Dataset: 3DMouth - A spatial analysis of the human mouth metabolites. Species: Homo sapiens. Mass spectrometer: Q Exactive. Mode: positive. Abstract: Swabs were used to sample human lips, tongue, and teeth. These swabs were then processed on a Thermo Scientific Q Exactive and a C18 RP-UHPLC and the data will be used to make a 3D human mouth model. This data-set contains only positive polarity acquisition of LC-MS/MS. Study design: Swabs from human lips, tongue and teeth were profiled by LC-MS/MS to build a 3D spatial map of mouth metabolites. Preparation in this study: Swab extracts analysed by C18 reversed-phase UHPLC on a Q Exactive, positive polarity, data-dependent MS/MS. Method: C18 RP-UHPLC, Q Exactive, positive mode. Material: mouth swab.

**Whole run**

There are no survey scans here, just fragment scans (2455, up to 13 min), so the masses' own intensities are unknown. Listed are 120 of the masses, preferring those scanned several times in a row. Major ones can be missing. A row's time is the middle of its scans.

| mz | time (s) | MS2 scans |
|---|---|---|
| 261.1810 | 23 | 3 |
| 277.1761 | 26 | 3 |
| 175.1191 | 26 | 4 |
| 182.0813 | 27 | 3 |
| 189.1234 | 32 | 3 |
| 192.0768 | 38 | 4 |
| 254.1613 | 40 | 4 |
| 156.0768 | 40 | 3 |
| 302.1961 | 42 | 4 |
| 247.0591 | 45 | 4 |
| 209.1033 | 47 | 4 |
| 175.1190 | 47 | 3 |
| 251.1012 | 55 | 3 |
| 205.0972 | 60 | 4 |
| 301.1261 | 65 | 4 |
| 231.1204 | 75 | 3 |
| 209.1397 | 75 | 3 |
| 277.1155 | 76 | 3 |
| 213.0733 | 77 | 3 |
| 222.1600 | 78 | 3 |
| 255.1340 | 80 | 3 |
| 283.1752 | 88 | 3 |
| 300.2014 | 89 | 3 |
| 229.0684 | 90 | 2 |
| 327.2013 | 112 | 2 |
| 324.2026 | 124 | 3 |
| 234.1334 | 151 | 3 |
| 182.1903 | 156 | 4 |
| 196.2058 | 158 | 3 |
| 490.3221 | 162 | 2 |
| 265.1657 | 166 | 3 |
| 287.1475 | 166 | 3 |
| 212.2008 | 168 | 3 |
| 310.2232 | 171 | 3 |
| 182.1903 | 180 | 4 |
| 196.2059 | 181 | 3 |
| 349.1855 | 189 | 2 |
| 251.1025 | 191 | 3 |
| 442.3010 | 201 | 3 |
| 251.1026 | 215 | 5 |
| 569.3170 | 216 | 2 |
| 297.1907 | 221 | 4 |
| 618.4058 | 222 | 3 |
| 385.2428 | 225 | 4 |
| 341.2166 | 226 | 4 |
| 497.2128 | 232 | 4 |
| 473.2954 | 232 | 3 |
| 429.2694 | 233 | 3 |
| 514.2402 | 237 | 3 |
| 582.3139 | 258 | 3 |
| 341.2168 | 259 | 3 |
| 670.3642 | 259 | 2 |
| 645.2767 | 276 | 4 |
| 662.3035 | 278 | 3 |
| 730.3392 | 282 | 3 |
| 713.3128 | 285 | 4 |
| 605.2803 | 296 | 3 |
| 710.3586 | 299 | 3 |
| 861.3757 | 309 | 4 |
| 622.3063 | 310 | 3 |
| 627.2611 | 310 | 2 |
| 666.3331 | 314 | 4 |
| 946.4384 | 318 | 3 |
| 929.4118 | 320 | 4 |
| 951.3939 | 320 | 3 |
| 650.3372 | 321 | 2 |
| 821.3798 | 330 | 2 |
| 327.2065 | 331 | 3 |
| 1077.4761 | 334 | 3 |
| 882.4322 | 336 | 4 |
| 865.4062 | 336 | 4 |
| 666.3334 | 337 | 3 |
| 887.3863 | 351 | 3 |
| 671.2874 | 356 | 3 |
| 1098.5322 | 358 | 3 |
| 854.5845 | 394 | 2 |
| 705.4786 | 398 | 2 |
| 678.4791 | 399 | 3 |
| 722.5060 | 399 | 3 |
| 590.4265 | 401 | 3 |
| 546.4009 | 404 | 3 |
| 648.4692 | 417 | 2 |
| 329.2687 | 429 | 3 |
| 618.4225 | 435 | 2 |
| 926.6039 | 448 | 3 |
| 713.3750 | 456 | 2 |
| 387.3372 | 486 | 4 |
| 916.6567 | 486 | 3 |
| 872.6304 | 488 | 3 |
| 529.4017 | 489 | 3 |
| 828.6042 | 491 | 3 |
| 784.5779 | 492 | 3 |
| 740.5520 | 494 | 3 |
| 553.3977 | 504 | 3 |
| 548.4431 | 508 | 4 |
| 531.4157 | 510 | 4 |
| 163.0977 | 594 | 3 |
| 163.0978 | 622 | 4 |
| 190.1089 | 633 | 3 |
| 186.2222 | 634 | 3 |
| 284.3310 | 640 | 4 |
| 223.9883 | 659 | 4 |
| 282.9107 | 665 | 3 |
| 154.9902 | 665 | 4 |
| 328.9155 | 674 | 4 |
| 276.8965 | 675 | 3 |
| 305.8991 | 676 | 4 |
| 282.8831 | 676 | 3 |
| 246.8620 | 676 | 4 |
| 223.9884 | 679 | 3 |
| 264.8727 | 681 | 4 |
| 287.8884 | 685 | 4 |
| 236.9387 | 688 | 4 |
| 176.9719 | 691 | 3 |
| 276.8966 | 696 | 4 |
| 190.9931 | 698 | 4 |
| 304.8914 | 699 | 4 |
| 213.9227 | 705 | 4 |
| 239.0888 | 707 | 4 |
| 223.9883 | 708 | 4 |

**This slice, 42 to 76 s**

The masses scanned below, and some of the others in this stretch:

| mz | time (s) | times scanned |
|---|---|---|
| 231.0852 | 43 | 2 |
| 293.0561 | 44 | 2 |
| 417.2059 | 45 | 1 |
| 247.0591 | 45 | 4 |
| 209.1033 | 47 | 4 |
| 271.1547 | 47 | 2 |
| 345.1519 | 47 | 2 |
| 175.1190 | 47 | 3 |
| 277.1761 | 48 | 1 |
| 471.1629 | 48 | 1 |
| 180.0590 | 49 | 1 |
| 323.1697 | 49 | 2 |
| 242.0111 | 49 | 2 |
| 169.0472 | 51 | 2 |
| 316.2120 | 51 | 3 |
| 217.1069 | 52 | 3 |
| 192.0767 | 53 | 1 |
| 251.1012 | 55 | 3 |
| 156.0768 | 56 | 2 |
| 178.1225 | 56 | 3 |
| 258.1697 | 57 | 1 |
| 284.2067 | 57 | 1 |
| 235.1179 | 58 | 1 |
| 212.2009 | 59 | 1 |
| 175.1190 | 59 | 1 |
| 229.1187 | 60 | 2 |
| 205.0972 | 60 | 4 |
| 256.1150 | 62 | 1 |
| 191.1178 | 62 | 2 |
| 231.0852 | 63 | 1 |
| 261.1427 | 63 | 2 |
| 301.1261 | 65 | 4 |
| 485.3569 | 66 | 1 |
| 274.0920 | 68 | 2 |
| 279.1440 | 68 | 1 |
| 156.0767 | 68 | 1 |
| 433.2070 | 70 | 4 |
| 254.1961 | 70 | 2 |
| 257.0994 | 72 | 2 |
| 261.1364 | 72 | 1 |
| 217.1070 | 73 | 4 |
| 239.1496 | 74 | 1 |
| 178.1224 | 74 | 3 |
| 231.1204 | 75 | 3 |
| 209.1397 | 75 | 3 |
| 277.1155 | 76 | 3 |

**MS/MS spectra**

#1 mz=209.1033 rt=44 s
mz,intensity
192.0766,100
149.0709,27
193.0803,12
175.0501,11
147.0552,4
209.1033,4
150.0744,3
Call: The ion is C9H13N4O2+.
Fragment ions:
  209.1033 C9H13N4O2+ precursor
  192.0766 C9H10N3O2+ (loss of NH3)
  149.0709 C8H9N2O+ (loss of CH4N2O)

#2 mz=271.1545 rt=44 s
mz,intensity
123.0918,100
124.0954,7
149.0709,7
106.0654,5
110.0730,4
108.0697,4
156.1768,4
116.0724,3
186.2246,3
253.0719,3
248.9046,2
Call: Likely formula C15H18N4O ([M+H]+, ion C15H19N4O+).
Structure candidates for C15H18N4O [M+H]+, most likely first:
  1,3-bis(5-amino-2-methylphenyl)urea, Cc1ccc(N)cc1NC(=O)Nc1cc(N)ccc1C (11%)
  1,3-bis(3-amino-4-methylphenyl)urea, Cc1ccc(NC(=O)Nc2ccc(C)c(N)c2)cc1N (11%)
  1,3-bis(3-amino-2-methylphenyl)urea, Cc1c(N)cccc1NC(=O)Nc1cccc(N)c1C (6%)
  1-(3-amino-4-methylphenyl)-3-(5-amino-2-methylphenyl)urea, Cc1ccc(NC(=O)Nc2cc(N)ccc2C)cc1N (4%)
  none of these (68%)
Fragment ions:
  149.0709 C8H9N2O+ (loss of C7H10N2)
  123.0918 C7H11N2+ (loss of C8H8N2O)
  106.0654 C7H8N+ (loss of C8H11N3O)

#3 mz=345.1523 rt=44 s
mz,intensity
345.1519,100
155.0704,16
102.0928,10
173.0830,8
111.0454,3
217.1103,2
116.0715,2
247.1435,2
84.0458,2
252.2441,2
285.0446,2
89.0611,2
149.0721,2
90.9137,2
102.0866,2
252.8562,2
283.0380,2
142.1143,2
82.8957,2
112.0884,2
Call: The ion is C14H26NaO8+. This ion alone may not settle the call.

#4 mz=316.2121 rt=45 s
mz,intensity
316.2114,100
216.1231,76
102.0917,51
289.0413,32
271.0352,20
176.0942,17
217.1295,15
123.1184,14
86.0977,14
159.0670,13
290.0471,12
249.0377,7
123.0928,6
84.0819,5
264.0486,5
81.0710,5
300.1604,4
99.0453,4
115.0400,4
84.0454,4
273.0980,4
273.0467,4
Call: Tentative composition C16H30NO5+. A better scan would help confirm this.

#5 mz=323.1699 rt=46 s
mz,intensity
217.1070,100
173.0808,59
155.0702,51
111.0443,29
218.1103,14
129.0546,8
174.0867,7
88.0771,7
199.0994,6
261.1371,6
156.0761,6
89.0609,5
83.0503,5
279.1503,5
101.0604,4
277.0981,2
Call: The ion is C14H27O8+.
Fragment ions:
  217.1070 C10H17O5+ (loss of C4H10O3)
  129.0546 C6H9O3+ (loss of C8H18O5)
  111.0443 C6H7O2+
  89.0609 C4H9O2+
  83.0503 C5H7O+

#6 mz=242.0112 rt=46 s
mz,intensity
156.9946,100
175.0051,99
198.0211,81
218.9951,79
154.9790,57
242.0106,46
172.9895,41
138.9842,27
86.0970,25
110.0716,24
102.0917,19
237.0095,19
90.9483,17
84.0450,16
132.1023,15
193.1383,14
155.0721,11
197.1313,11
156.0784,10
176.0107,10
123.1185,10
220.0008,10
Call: Probably not a sample metabolite as such: iron adduct ion, FeC8H12NO4+.

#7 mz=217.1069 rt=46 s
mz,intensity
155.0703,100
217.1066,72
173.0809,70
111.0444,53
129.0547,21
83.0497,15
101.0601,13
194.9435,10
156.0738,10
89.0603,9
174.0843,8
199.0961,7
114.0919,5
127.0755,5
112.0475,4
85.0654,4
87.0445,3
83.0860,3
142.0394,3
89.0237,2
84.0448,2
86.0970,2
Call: The ion is C10H17O5+.
Fragment ions:
  217.1066 C10H17O5+ precursor
  199.0961 C10H15O4+ (loss of H2O)
  129.0547 C6H9O3+ (loss of C4H8O2)
  127.0755 C7H11O2+ (loss of C3H6O3)
  111.0444 C6H7O2+ (loss of C4H10O3)
  101.0601 C5H9O2+ (loss of C5H8O3)
  89.0603 C4H9O2+ (loss of C6H8O3)
  83.0497 C5H7O+ (loss of C5H10O4)

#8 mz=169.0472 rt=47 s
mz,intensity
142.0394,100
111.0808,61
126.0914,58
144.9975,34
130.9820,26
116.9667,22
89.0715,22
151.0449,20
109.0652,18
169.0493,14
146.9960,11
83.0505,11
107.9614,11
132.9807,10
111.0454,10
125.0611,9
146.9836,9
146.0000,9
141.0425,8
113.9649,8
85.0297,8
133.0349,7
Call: Tentative composition C6H10NaO4+. A better scan would help confirm this. Some main peaks are unassigned, so the spectrum may be mixed.

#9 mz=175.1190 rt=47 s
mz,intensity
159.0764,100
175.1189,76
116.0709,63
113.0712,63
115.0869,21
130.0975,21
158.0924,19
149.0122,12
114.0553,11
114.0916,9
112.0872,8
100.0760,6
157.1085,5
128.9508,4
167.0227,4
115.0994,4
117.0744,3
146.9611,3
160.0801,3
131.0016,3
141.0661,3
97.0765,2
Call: The ion is C6H15N4O2+.
Fragment ions:
  175.1189 C6H15N4O2+ precursor
  158.0924 C6H12N3O2+ (loss of NH3)
  157.1085 C6H13N4O+ (loss of H2O)
  130.0975 C5H12N3O+ (loss of CH3NO)
  116.0709 C5H10NO2+ (loss of CH5N3)
  115.0869 C5H11N2O+ (loss of CH4N2O)
  114.0553 C5H8NO2+ (loss of CH7N3)
  113.0712 C5H9N2O+ (loss of CH6N2O)
  112.0872 C5H10N3+ (loss of CH5NO2)
  100.0760 C5H10NO+ (loss of CH5N3O)

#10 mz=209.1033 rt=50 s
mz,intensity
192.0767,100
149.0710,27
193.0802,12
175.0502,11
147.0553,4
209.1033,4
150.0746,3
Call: The ion is C9H13N4O2+.
Fragment ions:
  209.1033 C9H13N4O2+ precursor
  192.0767 C9H10N3O2+ (loss of NH3)
  149.0710 C8H9N2O+ (loss of CH4N2O)
  147.0553 C8H7N2O+ (loss of CH6N2O)

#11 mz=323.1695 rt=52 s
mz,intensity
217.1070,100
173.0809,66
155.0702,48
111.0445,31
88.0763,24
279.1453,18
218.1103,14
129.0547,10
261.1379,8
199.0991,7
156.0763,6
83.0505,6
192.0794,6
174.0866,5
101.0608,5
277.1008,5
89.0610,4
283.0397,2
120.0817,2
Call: The ion is C14H27O8+. Class: Fatty Acyls.
Fragment ions:
  279.1453 C12H23O7+ (loss of C2H4O)
  217.1070 C10H17O5+ (loss of C4H10O3)
  129.0547 C6H9O3+ (loss of C8H18O5)
  111.0445 C6H7O2+
  101.0608 C5H9O2+

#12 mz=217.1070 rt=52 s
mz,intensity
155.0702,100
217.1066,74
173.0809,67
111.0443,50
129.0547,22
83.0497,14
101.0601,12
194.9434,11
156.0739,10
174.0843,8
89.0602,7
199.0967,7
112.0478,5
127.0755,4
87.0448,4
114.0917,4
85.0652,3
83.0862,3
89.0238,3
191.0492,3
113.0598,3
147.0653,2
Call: The ion is C10H17O5+.
Fragment ions:
  217.1066 C10H17O5+ precursor
  199.0967 C10H15O4+ (loss of H2O)
  129.0547 C6H9O3+ (loss of C4H8O2)
  127.0755 C7H11O2+ (loss of C3H6O3)
  111.0443 C6H7O2+ (loss of C4H10O3)
  101.0601 C5H9O2+ (loss of C5H8O3)
  89.0602 C4H9O2+ (loss of C6H8O3)
  83.0497 C5H7O+ (loss of C5H10O4)

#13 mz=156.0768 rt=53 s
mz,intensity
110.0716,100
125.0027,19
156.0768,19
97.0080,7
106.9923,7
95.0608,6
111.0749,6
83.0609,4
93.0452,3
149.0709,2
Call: [M+H]+ of C6H9N3O2: histidine, NC(Cc1c[nH]cn1)C(=O)O.
Structure candidates for C6H9N3O2 [M+H]+, most likely first:
  histidine, NC(Cc1c[nH]cn1)C(=O)O (94%)
  none of these (6%)
Fragment ions:
  156.0768 C6H10N3O2+ precursor
  110.0716 C5H8N3+ histidine immonium
  95.0608 C5H7N2+ (loss of CH3NO2)

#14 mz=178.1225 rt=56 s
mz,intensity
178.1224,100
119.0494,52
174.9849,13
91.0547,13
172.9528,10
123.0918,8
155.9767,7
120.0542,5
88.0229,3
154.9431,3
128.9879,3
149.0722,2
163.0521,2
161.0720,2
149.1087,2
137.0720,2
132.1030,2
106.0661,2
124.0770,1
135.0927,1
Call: The ion is C11H16NO+.
Fragment ions:
  178.1224 C11H16NO+ precursor
  119.0494 C8H7O+ (loss of C3H9N)
  91.0547 C7H7+ (loss of C4H9NO)

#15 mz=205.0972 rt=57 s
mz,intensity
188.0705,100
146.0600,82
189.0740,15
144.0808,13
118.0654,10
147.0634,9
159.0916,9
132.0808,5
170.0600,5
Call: Neutral formula C11H12N2O2 ([M+H]+); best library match Tryptophan, SMILES NC(Cc1c[nH]c2ccccc12)C(=O)O. The spectrum does not separate it from O=C(O)CNCc1c[nH]c2ccccc12.
Fragment ions:
  188.0705 C11H10NO2+ (loss of NH3)
  170.0600 C11H8NO+ (loss of H2O + NH3)
  159.0916 C10H11N2+ (loss of CH2O2)
  146.0600 C9H8NO+ (loss of C2H5NO)
  144.0808 C10H10N+ (loss of CH3NO2)
  132.0808 C9H10N+ (loss of C2H3NO2)
  118.0654 C8H8N+ (loss of C3H5NO2)

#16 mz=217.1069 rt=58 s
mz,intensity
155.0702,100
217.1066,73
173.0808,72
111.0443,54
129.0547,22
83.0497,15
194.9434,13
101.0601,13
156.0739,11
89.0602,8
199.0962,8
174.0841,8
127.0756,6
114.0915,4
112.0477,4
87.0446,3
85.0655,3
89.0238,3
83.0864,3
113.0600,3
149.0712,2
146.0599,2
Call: The ion is C10H17O5+. May be an in-source fragment.
Fragment ions:
  217.1066 C10H17O5+ precursor
  199.0962 C10H15O4+ (loss of H2O)
  129.0547 C6H9O3+ (loss of C4H8O2)
  127.0756 C7H11O2+ (loss of C3H6O3)
  111.0443 C6H7O2+ (loss of C4H10O3)
  101.0601 C5H9O2+ (loss of C5H8O3)
  89.0602 C4H9O2+ (loss of C6H8O3)
  83.0497 C5H7O+ (loss of C5H10O4)

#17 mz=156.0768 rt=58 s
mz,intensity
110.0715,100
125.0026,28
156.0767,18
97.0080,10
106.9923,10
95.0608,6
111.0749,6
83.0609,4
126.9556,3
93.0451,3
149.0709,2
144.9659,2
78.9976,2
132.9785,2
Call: [M+H]+ of C6H9N3O2: histidine, NC(Cc1c[nH]cn1)C(=O)O.
Structure candidates for C6H9N3O2 [M+H]+, most likely first:
  histidine, NC(Cc1c[nH]cn1)C(=O)O (94%)
  none of these (6%)
Fragment ions:
  156.0767 C6H10N3O2+ precursor
  110.0715 C5H8N3+ histidine immonium
  95.0608 C5H7N2+ (loss of CH3NO2)
  83.0609 C4H7N2+ (loss of C2H3NO2)

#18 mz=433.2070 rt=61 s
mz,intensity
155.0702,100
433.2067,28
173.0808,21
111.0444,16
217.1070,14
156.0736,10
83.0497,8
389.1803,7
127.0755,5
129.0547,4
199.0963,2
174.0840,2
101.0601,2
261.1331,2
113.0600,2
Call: The ion is C20H33O10+.
Fragment ions:
  433.2067 C20H33O10+ precursor
  389.1803 C18H29O9+ (loss of C2H4O)
  217.1070 C10H17O5+
  129.0547 C6H9O3+
  127.0755 C7H11O2+
  111.0444 C6H7O2+
  83.0497 C5H7O+

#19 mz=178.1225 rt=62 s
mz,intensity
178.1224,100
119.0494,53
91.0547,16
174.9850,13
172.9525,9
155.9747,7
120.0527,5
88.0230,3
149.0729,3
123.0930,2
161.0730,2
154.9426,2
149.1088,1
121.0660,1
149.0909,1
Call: The ion is C11H16NO+.
Fragment ions:
  178.1224 C11H16NO+ precursor
  119.0494 C8H7O+ (loss of C3H9N)
  91.0547 C7H7+ (loss of C4H9NO)

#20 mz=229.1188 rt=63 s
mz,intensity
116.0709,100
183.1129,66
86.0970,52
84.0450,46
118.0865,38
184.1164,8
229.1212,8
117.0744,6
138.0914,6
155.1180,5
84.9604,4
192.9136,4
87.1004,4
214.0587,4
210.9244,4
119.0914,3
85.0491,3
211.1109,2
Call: Tentative: Pyroglutamylvaline (C10H16N2O4, [M+H]+), CC(C)C(NC(=O)C1CCC(=O)N1)C(=O)O, or a close isomer.
Fragment ions:
  229.1212 C10H17N2O4+ precursor
  183.1129 C9H15N2O2+ (loss of CH2O2)
  155.1180 C8H15N2O+ (loss of C2H2O3)
  138.0914 C8H12NO+ (loss of C2H5NO3)
  118.0865 C5H12NO2+ (loss of C5H5NO2)
  116.0709 C5H10NO2+ (loss of C5H7NO2)
  86.0970 C5H12N+ (loss of C5H5NO4)
  84.0450 C4H6NO+ (loss of C6H11NO3)

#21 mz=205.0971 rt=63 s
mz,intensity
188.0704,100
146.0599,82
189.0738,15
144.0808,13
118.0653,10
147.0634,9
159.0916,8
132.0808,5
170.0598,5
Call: [M+H]+ of Tryptophan (C11H12N2O2); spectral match. NC(Cc1c[nH]c2ccccc12)C(=O)O Ambiguous: O=C(O)CNCc1c[nH]c2ccccc12 fits too.
Fragment ions:
  188.0704 C11H10NO2+ (loss of NH3)
  170.0598 C11H8NO+ (loss of H2O + NH3)
  159.0916 C10H11N2+ (loss of CH2O2)
  146.0599 C9H8NO+ (loss of C2H5NO)
  144.0808 C10H10N+ (loss of CH3NO2)
  132.0808 C9H10N+ (loss of C2H3NO2)
  118.0653 C8H8N+ (loss of C3H5NO2)

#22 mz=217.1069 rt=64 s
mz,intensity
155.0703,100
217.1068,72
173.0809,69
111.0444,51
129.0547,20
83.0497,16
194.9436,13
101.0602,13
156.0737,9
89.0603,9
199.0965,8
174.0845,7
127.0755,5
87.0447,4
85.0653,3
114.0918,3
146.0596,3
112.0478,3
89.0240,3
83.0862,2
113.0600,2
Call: The ion is C10H17O5+. May be an in-source fragment.
Fragment ions:
  217.1068 C10H17O5+ precursor
  199.0965 C10H15O4+ (loss of H2O)
  129.0547 C6H9O3+ (loss of C4H8O2)
  127.0755 C7H11O2+ (loss of C3H6O3)
  111.0444 C6H7O2+ (loss of C4H10O3)
  101.0602 C5H9O2+ (loss of C5H8O3)
  89.0603 C4H9O2+ (loss of C6H8O3)
  87.0447 C4H7O2+ (loss of C6H10O3)
  83.0497 C5H7O+ (loss of C5H10O4)

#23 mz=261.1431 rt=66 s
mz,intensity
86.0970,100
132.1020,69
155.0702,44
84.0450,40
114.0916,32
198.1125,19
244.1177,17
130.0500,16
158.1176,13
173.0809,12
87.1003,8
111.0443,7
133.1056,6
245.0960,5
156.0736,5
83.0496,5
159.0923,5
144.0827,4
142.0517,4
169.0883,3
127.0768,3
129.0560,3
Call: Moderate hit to gamma-Glutamylleucine, CC(C)CC(N=C(O)CCC(N)C(=O)O)C(=O)O; C11H20N2O5 as [M+H]+. The formula is firmer than the structure.
Fragment ions:
  244.1177 C11H18NO5+ (loss of NH3)
  198.1125 C10H16NO3+ (loss of CH5NO2)
  132.1020 C6H14NO2+ (loss of C5H7NO3)
  130.0500 C5H8NO3+ (loss of C6H13NO2)
  86.0970 C5H12N+ (loss of C6H9NO5)
  84.0450 C4H6NO+ (loss of C7H15NO4)

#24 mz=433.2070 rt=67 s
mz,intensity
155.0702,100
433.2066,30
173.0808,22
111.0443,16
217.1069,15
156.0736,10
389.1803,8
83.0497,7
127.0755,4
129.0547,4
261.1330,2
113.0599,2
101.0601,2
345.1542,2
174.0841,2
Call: The ion is C20H33O10+.
Fragment ions:
  433.2066 C20H33O10+ precursor
  389.1803 C18H29O9+ (loss of C2H4O)
  217.1069 C10H17O5+
  129.0547 C6H9O3+
  127.0755 C7H11O2+
  111.0443 C6H7O2+
  83.0497 C5H7O+

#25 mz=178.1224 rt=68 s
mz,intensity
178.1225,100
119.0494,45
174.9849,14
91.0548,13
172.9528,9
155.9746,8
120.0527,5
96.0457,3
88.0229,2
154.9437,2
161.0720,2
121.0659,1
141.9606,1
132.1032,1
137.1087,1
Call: The ion is C11H16NO+.
Fragment ions:
  178.1225 C11H16NO+ precursor
  119.0494 C8H7O+ (loss of C3H9N)
  91.0548 C7H7+ (loss of C4H9NO)

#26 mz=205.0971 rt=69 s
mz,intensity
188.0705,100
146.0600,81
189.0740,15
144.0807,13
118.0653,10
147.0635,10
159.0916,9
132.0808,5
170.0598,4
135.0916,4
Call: [M+H]+, C11H12N2O2, NC(Cc1c[nH]c2ccccc12)C(=O)O, Tryptophan [level 2] The isomer O=C(O)CNCc1c[nH]c2ccccc12 fits about as well.
Fragment ions:
  188.0705 C11H10NO2+ (loss of NH3)
  170.0598 C11H8NO+ (loss of H2O + NH3)
  159.0916 C10H11N2+ (loss of CH2O2)
  146.0600 C9H8NO+ (loss of C2H5NO)
  144.0807 C10H10N+ (loss of CH3NO2)
  132.0808 C9H10N+ (loss of C2H3NO2)
  118.0653 C8H8N+ (loss of C3H5NO2)

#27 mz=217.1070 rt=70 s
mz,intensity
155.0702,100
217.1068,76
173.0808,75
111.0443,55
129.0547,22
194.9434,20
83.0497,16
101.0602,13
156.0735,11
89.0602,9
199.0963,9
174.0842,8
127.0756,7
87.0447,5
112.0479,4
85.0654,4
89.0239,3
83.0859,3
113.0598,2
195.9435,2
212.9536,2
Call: The ion is C10H17O5+. May be an in-source fragment.
Fragment ions:
  217.1068 C10H17O5+ precursor
  199.0963 C10H15O4+ (loss of H2O)
  129.0547 C6H9O3+ (loss of C4H8O2)
  127.0756 C7H11O2+ (loss of C3H6O3)
  111.0443 C6H7O2+ (loss of C4H10O3)
  101.0602 C5H9O2+ (loss of C5H8O3)
  89.0602 C4H9O2+ (loss of C6H8O3)
  87.0447 C4H7O2+ (loss of C6H10O3)
  83.0497 C5H7O+ (loss of C5H10O4)

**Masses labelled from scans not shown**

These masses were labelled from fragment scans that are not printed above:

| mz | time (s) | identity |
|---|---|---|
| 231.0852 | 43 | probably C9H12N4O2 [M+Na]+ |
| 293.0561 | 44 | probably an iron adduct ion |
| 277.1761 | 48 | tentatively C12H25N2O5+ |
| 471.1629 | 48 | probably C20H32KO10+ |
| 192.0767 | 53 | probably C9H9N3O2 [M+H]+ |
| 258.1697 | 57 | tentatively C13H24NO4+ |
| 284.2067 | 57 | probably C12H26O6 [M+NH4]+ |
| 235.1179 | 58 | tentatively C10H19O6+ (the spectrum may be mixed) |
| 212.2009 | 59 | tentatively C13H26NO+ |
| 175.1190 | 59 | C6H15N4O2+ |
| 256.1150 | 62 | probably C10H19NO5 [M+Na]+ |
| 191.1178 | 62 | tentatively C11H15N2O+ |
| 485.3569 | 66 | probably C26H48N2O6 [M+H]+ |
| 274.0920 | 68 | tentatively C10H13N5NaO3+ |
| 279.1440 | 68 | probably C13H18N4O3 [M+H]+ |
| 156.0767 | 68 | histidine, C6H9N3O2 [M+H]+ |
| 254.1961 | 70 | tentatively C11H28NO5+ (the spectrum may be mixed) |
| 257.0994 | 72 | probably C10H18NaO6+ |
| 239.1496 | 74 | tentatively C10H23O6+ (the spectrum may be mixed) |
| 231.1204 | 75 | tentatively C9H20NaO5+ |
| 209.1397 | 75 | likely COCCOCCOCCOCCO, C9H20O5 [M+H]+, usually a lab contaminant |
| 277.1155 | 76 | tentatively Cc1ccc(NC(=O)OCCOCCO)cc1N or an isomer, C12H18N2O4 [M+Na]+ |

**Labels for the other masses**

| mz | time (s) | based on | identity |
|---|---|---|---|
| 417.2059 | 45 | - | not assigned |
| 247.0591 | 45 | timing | probably [M+K]+ of the molecule that gives 231.0852 (C9H12N4O2) |
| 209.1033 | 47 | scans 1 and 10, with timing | probably [M+H]+ of the molecule that gives 231.0852 (C9H12N4O2) |
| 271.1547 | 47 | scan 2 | probably C15H18N4O [M+H]+ |
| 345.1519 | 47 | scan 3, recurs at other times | probably C14H26NaO8+ (perhaps background, or a peak's tail) |
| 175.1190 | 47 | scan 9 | C6H15N4O2+ |
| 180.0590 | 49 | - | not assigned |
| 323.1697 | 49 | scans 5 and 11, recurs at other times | C14H27O8+ (perhaps background, or a peak's tail) |
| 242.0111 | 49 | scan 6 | probably an iron adduct ion |
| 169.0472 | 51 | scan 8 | tentatively C6H10NaO4+ (the spectrum may be mixed) |
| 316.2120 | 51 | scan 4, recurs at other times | tentatively C16H30NO5+ (perhaps background, or a peak's tail) |
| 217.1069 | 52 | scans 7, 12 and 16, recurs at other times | C10H17O5+ (perhaps background, or a peak's tail) |
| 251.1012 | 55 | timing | probably [M+Na]+ of the molecule that gives 229.1187 (tentatively Pyroglutamylvaline or an isomer) |
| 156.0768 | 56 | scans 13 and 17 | histidine, C6H9N3O2 [M+H]+ |
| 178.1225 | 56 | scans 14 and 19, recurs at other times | C11H16NO+ (perhaps background, or a peak's tail) |
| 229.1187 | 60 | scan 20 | tentatively Pyroglutamylvaline or an isomer, C10H16N2O4 [M+H]+ |
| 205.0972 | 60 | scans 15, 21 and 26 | putatively Tryptophan or an isomer, C11H12N2O2 [M+H]+ |
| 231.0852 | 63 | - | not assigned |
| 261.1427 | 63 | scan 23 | tentatively gamma-Glutamylleucine or an isomer, C11H20N2O5 [M+H]+ |
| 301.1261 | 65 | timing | probably [M+Na]+ of the molecule that gives 279.1440 (C13H18N4O3) |
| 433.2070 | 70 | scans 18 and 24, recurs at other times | C20H33O10+ (perhaps background, or a peak's tail) |
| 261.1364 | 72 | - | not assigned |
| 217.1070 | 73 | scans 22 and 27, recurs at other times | C10H17O5+ (perhaps background, or a peak's tail) |
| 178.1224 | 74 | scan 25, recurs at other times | C11H16NO+ (perhaps background, or a peak's tail) |

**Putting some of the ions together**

- At 43 s, 3 masses probably come from one molecule, C9H12N4O2: 231.0852 [M+Na]+, 209.1033 [M+H]+ and 247.0591 [M+K]+.
- At 60 s, 2 masses probably come from one molecule, tentatively Pyroglutamylvaline or an isomer (C10H16N2O4): 229.1187 [M+H]+ and 251.1012 [M+Na]+.
- At 68 s, 2 masses probably come from one molecule, C13H18N4O3: 279.1440 [M+H]+ and 301.1261 [M+Na]+.